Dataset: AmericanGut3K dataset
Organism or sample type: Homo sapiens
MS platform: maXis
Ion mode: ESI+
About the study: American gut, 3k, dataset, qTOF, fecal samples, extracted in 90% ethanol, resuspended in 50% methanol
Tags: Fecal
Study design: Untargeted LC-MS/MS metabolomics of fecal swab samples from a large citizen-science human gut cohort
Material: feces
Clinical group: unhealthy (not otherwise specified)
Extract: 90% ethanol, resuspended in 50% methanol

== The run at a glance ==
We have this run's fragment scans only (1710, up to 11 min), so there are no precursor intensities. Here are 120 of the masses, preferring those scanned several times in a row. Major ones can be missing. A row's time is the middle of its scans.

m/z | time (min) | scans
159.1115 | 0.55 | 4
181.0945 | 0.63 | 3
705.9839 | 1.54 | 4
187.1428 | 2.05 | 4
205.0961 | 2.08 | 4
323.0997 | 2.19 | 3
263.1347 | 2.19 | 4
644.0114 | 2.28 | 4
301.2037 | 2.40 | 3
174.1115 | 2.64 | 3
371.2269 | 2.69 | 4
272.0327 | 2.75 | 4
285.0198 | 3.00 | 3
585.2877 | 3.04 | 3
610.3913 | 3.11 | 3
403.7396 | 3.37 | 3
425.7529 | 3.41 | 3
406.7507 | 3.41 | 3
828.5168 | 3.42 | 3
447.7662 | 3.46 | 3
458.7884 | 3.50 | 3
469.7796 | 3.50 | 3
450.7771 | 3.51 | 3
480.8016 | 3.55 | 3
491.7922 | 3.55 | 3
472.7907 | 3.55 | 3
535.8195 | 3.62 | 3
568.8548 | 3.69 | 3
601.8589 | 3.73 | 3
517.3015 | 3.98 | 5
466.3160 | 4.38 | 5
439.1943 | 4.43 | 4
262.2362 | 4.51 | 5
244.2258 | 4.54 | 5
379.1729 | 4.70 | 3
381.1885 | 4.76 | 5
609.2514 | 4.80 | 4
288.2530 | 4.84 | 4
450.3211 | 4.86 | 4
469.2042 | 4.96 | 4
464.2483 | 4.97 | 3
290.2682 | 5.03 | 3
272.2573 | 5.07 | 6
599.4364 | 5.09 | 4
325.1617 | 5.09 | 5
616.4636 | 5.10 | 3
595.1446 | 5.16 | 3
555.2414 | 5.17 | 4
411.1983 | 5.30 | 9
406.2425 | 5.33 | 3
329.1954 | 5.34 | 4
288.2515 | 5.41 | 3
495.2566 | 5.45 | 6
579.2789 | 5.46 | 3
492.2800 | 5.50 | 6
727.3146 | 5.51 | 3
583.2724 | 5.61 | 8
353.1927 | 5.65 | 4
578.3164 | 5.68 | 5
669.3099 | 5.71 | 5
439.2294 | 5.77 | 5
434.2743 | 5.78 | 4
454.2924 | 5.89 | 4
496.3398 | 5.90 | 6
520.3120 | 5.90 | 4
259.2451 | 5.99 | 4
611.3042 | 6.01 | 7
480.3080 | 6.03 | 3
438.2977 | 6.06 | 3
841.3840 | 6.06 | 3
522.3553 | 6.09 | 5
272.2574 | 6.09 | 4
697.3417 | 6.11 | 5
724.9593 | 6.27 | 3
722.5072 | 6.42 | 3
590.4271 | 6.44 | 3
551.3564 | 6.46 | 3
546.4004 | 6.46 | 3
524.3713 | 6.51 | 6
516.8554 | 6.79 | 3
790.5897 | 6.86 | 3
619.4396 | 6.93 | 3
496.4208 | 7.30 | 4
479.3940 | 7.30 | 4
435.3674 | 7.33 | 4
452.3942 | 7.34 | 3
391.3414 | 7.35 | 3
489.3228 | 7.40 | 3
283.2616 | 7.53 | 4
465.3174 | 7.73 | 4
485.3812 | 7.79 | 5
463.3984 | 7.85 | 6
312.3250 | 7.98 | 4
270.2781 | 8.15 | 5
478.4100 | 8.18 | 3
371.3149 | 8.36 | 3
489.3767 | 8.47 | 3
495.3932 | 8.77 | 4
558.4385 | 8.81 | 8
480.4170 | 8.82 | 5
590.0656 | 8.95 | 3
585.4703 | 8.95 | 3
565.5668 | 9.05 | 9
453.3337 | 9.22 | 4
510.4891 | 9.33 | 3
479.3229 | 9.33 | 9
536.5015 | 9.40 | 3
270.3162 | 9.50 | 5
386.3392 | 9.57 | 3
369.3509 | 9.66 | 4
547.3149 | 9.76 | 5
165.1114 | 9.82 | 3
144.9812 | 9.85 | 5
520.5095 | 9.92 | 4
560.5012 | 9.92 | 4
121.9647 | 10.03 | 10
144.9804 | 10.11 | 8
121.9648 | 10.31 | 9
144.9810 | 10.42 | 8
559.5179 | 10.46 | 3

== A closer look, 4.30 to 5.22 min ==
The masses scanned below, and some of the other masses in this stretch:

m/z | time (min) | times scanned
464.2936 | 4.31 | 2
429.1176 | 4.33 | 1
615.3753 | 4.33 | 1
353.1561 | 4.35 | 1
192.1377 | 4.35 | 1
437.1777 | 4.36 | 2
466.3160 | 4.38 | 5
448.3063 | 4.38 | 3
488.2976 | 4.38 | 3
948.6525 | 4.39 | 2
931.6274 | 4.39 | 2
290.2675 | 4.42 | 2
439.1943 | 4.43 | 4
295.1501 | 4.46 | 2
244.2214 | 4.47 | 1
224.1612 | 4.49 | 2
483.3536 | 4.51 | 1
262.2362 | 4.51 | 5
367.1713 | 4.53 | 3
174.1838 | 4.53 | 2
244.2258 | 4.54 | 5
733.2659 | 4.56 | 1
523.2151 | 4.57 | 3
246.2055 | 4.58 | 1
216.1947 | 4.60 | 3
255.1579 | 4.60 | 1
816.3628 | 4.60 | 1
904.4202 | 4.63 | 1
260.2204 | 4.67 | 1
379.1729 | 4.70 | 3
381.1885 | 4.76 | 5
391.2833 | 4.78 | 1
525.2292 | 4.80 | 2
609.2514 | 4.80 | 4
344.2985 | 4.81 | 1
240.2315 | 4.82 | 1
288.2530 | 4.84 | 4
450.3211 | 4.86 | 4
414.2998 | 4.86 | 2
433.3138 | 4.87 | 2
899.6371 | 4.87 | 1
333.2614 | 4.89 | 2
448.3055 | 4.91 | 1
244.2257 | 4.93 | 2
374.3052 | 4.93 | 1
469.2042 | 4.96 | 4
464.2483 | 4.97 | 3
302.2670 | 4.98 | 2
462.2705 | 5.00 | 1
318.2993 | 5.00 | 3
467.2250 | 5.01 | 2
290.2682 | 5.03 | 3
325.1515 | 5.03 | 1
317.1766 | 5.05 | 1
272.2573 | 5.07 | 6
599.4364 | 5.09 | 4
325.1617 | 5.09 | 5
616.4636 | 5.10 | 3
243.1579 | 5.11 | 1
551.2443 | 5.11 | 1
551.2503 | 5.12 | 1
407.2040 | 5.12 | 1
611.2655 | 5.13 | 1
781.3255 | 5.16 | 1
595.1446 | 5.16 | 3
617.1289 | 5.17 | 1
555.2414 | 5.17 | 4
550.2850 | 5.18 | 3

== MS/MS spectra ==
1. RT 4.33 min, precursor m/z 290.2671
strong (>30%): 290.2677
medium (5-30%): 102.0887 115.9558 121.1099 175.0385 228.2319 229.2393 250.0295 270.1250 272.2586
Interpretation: Ion formula probably C16H36NO3+. A better scan would help confirm this.

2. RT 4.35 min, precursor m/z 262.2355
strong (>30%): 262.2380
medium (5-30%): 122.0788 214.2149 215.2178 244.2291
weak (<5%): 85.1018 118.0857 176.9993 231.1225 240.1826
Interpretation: Fragments with one fitting formula: 118.0857 C5H12NO2+. No confident formula. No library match.

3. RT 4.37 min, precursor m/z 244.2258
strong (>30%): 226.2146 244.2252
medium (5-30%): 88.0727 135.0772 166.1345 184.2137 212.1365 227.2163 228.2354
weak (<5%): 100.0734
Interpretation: Ion formula C14H30NO2+; adduct and structure open. A better scan would help confirm this.
Ranked candidates for C14H29NO2 [M+H]+:
  3-dehydrotetradecasphinganine, CCCCCCCCCCCC(=O)C(N)CO 0.09
  not listed 0.91
Peak assignments:
  226.2146 C14H28NO+ loss of H2O
  244.2252 C14H30NO2+ precursor

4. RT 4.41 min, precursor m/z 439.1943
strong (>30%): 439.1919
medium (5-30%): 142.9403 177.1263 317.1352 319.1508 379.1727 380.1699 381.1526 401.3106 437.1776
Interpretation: Ion formula probably C20H32NaO9+. A better scan would help confirm this.

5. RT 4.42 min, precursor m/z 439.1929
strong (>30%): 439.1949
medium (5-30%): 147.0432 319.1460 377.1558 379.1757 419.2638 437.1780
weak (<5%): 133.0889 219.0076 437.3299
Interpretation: Ion formula probably C20H32NaO9+. A better scan would help confirm this.

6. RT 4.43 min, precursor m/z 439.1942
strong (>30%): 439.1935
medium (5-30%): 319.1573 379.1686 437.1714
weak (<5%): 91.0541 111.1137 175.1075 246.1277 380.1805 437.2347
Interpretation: Ion formula probably C20H32NaO9+. A better scan would help confirm this.

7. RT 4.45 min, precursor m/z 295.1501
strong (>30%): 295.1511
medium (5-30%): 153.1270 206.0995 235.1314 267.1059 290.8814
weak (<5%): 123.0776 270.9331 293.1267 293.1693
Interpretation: Ion formula C14H24NaO5+; adduct and structure open. A better scan would help confirm this.

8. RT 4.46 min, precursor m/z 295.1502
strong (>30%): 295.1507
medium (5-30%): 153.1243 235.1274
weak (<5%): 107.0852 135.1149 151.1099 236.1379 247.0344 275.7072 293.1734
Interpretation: Ion formula probably C14H24NaO5+. A better scan would help confirm this.

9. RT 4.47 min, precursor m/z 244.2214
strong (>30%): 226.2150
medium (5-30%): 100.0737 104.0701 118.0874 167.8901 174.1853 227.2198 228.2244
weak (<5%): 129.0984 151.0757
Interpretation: No confident formula. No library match.

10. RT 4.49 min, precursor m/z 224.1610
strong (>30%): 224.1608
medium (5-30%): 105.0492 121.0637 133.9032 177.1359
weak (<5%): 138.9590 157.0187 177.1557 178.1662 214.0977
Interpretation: Ion formula probably C11H23NNaO2+. This ion alone may not settle the call.

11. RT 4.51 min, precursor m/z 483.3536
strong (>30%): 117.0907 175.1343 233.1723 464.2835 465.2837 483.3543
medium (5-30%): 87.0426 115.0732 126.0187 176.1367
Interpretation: Ion formula C24H51O9+; adduct and structure open. Some main peaks are unassigned, so the spectrum may be mixed.

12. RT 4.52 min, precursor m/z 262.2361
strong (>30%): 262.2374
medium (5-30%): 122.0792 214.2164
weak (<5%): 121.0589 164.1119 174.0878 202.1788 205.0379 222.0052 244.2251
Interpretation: C14H32NO3+; most likely C14H31NO3 as [M+H]+. No structure assigned. A better scan would help confirm this.
Peak assignments:
  202.1788 C11H24NO2+ loss of C3H8O
  214.2164 C13H28NO+ loss of CH4O2
  244.2251 C14H30NO2+ loss of H2O
  262.2374 C14H32NO3+ precursor

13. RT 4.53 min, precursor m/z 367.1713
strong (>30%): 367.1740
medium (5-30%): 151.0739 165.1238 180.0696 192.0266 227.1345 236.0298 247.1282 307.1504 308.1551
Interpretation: Ion formula probably C17H28NaO7+. A better scan would help confirm this.

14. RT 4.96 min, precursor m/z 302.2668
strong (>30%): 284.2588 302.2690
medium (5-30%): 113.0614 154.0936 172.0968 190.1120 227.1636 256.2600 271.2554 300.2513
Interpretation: Ion formula probably C17H36NO3+. A better scan would help confirm this.

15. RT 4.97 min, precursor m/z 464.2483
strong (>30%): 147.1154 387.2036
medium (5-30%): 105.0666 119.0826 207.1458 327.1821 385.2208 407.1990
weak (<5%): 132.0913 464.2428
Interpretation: Ion formula probably C21H38NO10+. A better scan would help confirm this.

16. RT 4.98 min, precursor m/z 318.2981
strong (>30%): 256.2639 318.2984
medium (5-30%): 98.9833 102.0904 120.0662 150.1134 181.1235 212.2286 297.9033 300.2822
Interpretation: Ion formula probably C18H40NO3+. A better scan would help confirm this.

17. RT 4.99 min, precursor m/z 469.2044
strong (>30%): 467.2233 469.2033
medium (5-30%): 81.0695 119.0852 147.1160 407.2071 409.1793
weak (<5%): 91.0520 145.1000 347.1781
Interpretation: Ion formula probably C21H34NaO10+. A better scan would help confirm this.

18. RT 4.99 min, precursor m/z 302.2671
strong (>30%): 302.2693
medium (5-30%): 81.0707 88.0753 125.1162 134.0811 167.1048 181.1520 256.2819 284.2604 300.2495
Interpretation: Ion formula probably C17H36NO3+. A better scan would help confirm this.

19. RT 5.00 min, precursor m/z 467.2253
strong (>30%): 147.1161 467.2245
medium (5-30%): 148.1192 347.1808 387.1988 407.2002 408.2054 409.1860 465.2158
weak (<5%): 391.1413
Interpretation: Ion formula probably C22H36NaO9+. A better scan would help confirm this.
Peak assignments:
  147.1161 C11H15+
  347.1808 C18H28NaO5+
  467.2245 C22H36NaO9+ precursor

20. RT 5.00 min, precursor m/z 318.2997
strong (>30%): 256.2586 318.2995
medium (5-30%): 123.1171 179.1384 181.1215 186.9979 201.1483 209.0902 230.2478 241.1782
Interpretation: Ion formula probably C18H40NO3+.

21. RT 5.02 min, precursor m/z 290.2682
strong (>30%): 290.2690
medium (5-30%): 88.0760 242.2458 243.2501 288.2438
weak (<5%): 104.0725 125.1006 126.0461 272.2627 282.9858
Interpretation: Ion formula C16H36NO3+; adduct and structure open. A better scan would help confirm this.

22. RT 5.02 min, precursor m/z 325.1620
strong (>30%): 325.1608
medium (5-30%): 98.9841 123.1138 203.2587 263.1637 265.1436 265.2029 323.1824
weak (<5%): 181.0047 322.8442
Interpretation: Ion formula probably C15H26NaO6+.

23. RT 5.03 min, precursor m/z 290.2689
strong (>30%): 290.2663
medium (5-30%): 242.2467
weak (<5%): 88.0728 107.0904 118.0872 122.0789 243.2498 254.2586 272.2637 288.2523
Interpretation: C16H36NO3+; most likely C16H35NO3 as [M+H]+. No structure assigned. A better scan would help confirm this.
Peak assignments:
  242.2467 C15H32NO+ loss of CH4O2
  290.2663 C16H36NO3+ precursor

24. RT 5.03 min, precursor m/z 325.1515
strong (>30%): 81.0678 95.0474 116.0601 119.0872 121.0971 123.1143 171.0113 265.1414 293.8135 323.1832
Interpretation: No confident formula. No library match.

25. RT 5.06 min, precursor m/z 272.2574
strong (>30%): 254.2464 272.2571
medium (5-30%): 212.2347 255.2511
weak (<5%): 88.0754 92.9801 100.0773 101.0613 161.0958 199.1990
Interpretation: Ion formula probably C16H34NO2+. A better scan would help confirm this.
Ranked candidates for C16H33NO2 [M+H]+:
  3-dehydrohexadecasphinganine, CCCCCCCCCCCCCC(=O)C(N)CO 0.06
  not listed 0.94
Peak assignments:
  254.2464 C16H32NO+ loss of H2O
  272.2571 C16H34NO2+ precursor

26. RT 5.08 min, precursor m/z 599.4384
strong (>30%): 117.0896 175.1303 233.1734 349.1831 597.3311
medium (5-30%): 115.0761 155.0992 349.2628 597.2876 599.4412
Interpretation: Ion formula probably C30H63O11+.

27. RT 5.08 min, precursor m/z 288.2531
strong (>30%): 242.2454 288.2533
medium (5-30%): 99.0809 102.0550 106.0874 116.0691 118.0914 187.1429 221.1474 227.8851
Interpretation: Ion formula probably C16H34NO3+. A better scan would help confirm this.

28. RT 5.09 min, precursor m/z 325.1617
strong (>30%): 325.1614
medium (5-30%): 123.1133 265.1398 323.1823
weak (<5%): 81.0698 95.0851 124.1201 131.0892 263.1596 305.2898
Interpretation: C15H26NaO6+; most likely C15H26O6 as [M+Na]+. No structure assigned.
Ranked candidates for C15H26O6 [M+Na]+:
  2,2-bis(acetyloxymethyl)heptyl acetate, CCCCCC(COC(C)=O)(COC(C)=O)COC(C)=O 0.08
  (3,6-diacetyloxy-2,4-dimethylheptyl) acetate, CC(=O)OCC(C)C(OC(C)=O)C(C)CC(C)OC(C)=O 0.08
  not listed 0.84
Peak assignments:
  81.0698 C6H9+
  95.0851 C7H11+
  263.1596 C14H24NaO3+ loss of CH2O3
  265.1398 C13H22NaO4+ loss of C2H4O2
  325.1614 C15H26NaO6+ precursor

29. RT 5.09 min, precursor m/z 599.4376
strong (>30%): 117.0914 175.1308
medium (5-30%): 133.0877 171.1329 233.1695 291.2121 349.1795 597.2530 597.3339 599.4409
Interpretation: [M+H]+ of C30H62O11; best candidate, uncertain: PPG (10), CC(O)COC(C)COC(C)COC(C)COC(C)COC(C)COC(C)COC(C)COC(C)COC(C)CO.

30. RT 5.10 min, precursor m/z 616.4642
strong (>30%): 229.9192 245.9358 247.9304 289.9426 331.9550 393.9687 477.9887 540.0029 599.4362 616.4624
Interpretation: Elutes with scan 29, and the two masses fit one molecule, C30H62O11, as [M+H]+ there and [M+NH4]+ here. So this ion is probably C30H66NO11+.

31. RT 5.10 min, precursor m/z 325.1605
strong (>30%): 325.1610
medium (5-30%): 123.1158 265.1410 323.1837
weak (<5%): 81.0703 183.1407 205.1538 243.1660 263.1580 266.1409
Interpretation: Ion formula probably C15H26NaO6+. A better scan would help confirm this.
Peak assignments:
  81.0703 C6H9+
  123.1158 C9H15+
  265.1410 C13H22NaO4+ loss of C2H4O2
  325.1610 C15H26NaO6+ precursor

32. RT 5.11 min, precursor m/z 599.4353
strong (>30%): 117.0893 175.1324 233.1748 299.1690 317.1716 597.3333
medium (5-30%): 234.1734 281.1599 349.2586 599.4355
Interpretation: [M+H]+ of C30H62O11; best candidate, uncertain: PPG (10), CC(O)COC(C)COC(C)COC(C)COC(C)COC(C)COC(C)COC(C)COC(C)COC(C)CO.

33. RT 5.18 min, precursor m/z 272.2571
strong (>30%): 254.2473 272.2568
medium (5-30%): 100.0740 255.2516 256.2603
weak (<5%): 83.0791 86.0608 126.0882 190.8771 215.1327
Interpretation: Ion formula probably C16H34NO2+. A better scan would help confirm this.
Peak assignments:
  254.2473 C16H32NO+ loss of H2O
  272.2568 C16H34NO2+ precursor

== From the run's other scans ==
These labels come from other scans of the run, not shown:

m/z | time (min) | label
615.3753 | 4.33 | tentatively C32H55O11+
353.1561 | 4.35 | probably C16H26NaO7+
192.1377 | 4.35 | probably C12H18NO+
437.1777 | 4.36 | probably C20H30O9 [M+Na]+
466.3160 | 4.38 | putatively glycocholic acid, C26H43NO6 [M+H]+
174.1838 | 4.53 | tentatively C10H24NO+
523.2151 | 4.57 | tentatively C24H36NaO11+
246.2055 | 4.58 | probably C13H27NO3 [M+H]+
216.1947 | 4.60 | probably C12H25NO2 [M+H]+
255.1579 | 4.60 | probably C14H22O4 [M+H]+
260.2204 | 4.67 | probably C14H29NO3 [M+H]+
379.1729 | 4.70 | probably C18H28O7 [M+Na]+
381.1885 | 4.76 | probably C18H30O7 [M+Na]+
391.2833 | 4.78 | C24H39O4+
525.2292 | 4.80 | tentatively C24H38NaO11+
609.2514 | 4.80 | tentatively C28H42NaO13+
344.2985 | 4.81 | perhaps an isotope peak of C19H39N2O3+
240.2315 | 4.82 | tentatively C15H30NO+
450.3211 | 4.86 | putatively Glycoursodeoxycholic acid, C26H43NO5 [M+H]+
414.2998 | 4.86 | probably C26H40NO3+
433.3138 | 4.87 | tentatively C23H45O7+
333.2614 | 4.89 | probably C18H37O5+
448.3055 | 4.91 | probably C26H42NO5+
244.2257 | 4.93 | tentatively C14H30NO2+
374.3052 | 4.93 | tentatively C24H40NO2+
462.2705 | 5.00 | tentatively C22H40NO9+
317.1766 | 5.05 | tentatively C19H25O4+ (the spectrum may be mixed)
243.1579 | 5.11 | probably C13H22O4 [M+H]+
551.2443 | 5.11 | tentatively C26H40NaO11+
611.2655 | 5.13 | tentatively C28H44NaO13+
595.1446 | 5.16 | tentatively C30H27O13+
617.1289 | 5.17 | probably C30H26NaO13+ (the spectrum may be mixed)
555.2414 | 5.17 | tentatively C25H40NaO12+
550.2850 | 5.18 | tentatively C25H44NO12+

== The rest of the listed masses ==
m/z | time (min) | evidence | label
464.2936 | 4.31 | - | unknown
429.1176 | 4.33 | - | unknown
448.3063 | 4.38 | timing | probably [M+H-H2O]+ of the molecule that gives 466.3160 (putatively glycocholic acid)
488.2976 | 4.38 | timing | probably [M+Na]+ of the molecule that gives 466.3160 (putatively glycocholic acid)
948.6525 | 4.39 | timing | probably [2M+NH4]+ of the molecule that gives 466.3160 (putatively glycocholic acid)
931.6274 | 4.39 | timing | probably [2M+H]+ of the molecule that gives 466.3160 (putatively glycocholic acid)
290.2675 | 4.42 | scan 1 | tentatively C16H36NO3+
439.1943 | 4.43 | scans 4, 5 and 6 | tentatively C20H32NaO9+
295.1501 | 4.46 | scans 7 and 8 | probably C14H24NaO5+
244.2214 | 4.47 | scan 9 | unknown
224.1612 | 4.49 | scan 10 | tentatively C11H23NNaO2+
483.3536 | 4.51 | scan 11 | probably C24H51O9+ (the spectrum may be mixed)
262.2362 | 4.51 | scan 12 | probably C14H31NO3 [M+H]+
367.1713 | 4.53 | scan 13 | tentatively C17H28NaO7+
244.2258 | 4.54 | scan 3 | probably C14H30NO2+
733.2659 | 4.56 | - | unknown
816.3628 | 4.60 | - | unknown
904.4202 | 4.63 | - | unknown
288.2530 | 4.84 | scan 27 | tentatively C16H34NO3+
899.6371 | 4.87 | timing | probably [2M+H]+ of the molecule that gives 450.3211 (putatively Glycoursodeoxycholic acid)
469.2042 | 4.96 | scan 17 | tentatively C21H34NaO10+
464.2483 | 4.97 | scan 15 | tentatively C21H38NO10+
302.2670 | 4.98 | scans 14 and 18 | tentatively C17H36NO3+
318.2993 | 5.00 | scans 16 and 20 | tentatively C18H40NO3+
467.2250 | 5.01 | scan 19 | tentatively C22H36NaO9+
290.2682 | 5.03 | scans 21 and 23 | probably C16H35NO3 [M+H]+
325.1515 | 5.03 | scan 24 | unknown
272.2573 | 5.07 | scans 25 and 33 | tentatively C16H34NO2+
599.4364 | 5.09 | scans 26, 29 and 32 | tentatively PPG (10), C30H62O11 [M+H]+, usually a lab contaminant
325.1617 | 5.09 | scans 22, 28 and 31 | probably C15H26O6 [M+Na]+
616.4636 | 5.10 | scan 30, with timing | probably [M+NH4]+ of the molecule that gives 599.4364 (tentatively PPG (10)), usually a lab contaminant
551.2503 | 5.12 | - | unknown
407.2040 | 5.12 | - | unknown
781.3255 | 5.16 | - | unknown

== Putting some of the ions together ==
- At 4.38 min, 5 masses probably come from one molecule, putatively glycocholic acid (C26H43NO6): 466.3160 [M+H]+, 488.2976 [M+Na]+, 448.3063 [M+H-H2O]+, 931.6274 [2M+H]+ and 948.6525 [2M+NH4]+.
- At 4.86 min, 2 masses probably come from one molecule, putatively Glycoursodeoxycholic acid (C26H43NO5): 450.3211 [M+H]+ and 899.6371 [2M+H]+.
- At 5.09 min, 2 masses probably come from one molecule, tentatively PPG (10) (C30H62O11), usually a lab contaminant: 599.4364 [M+H]+ and 616.4636 [M+NH4]+.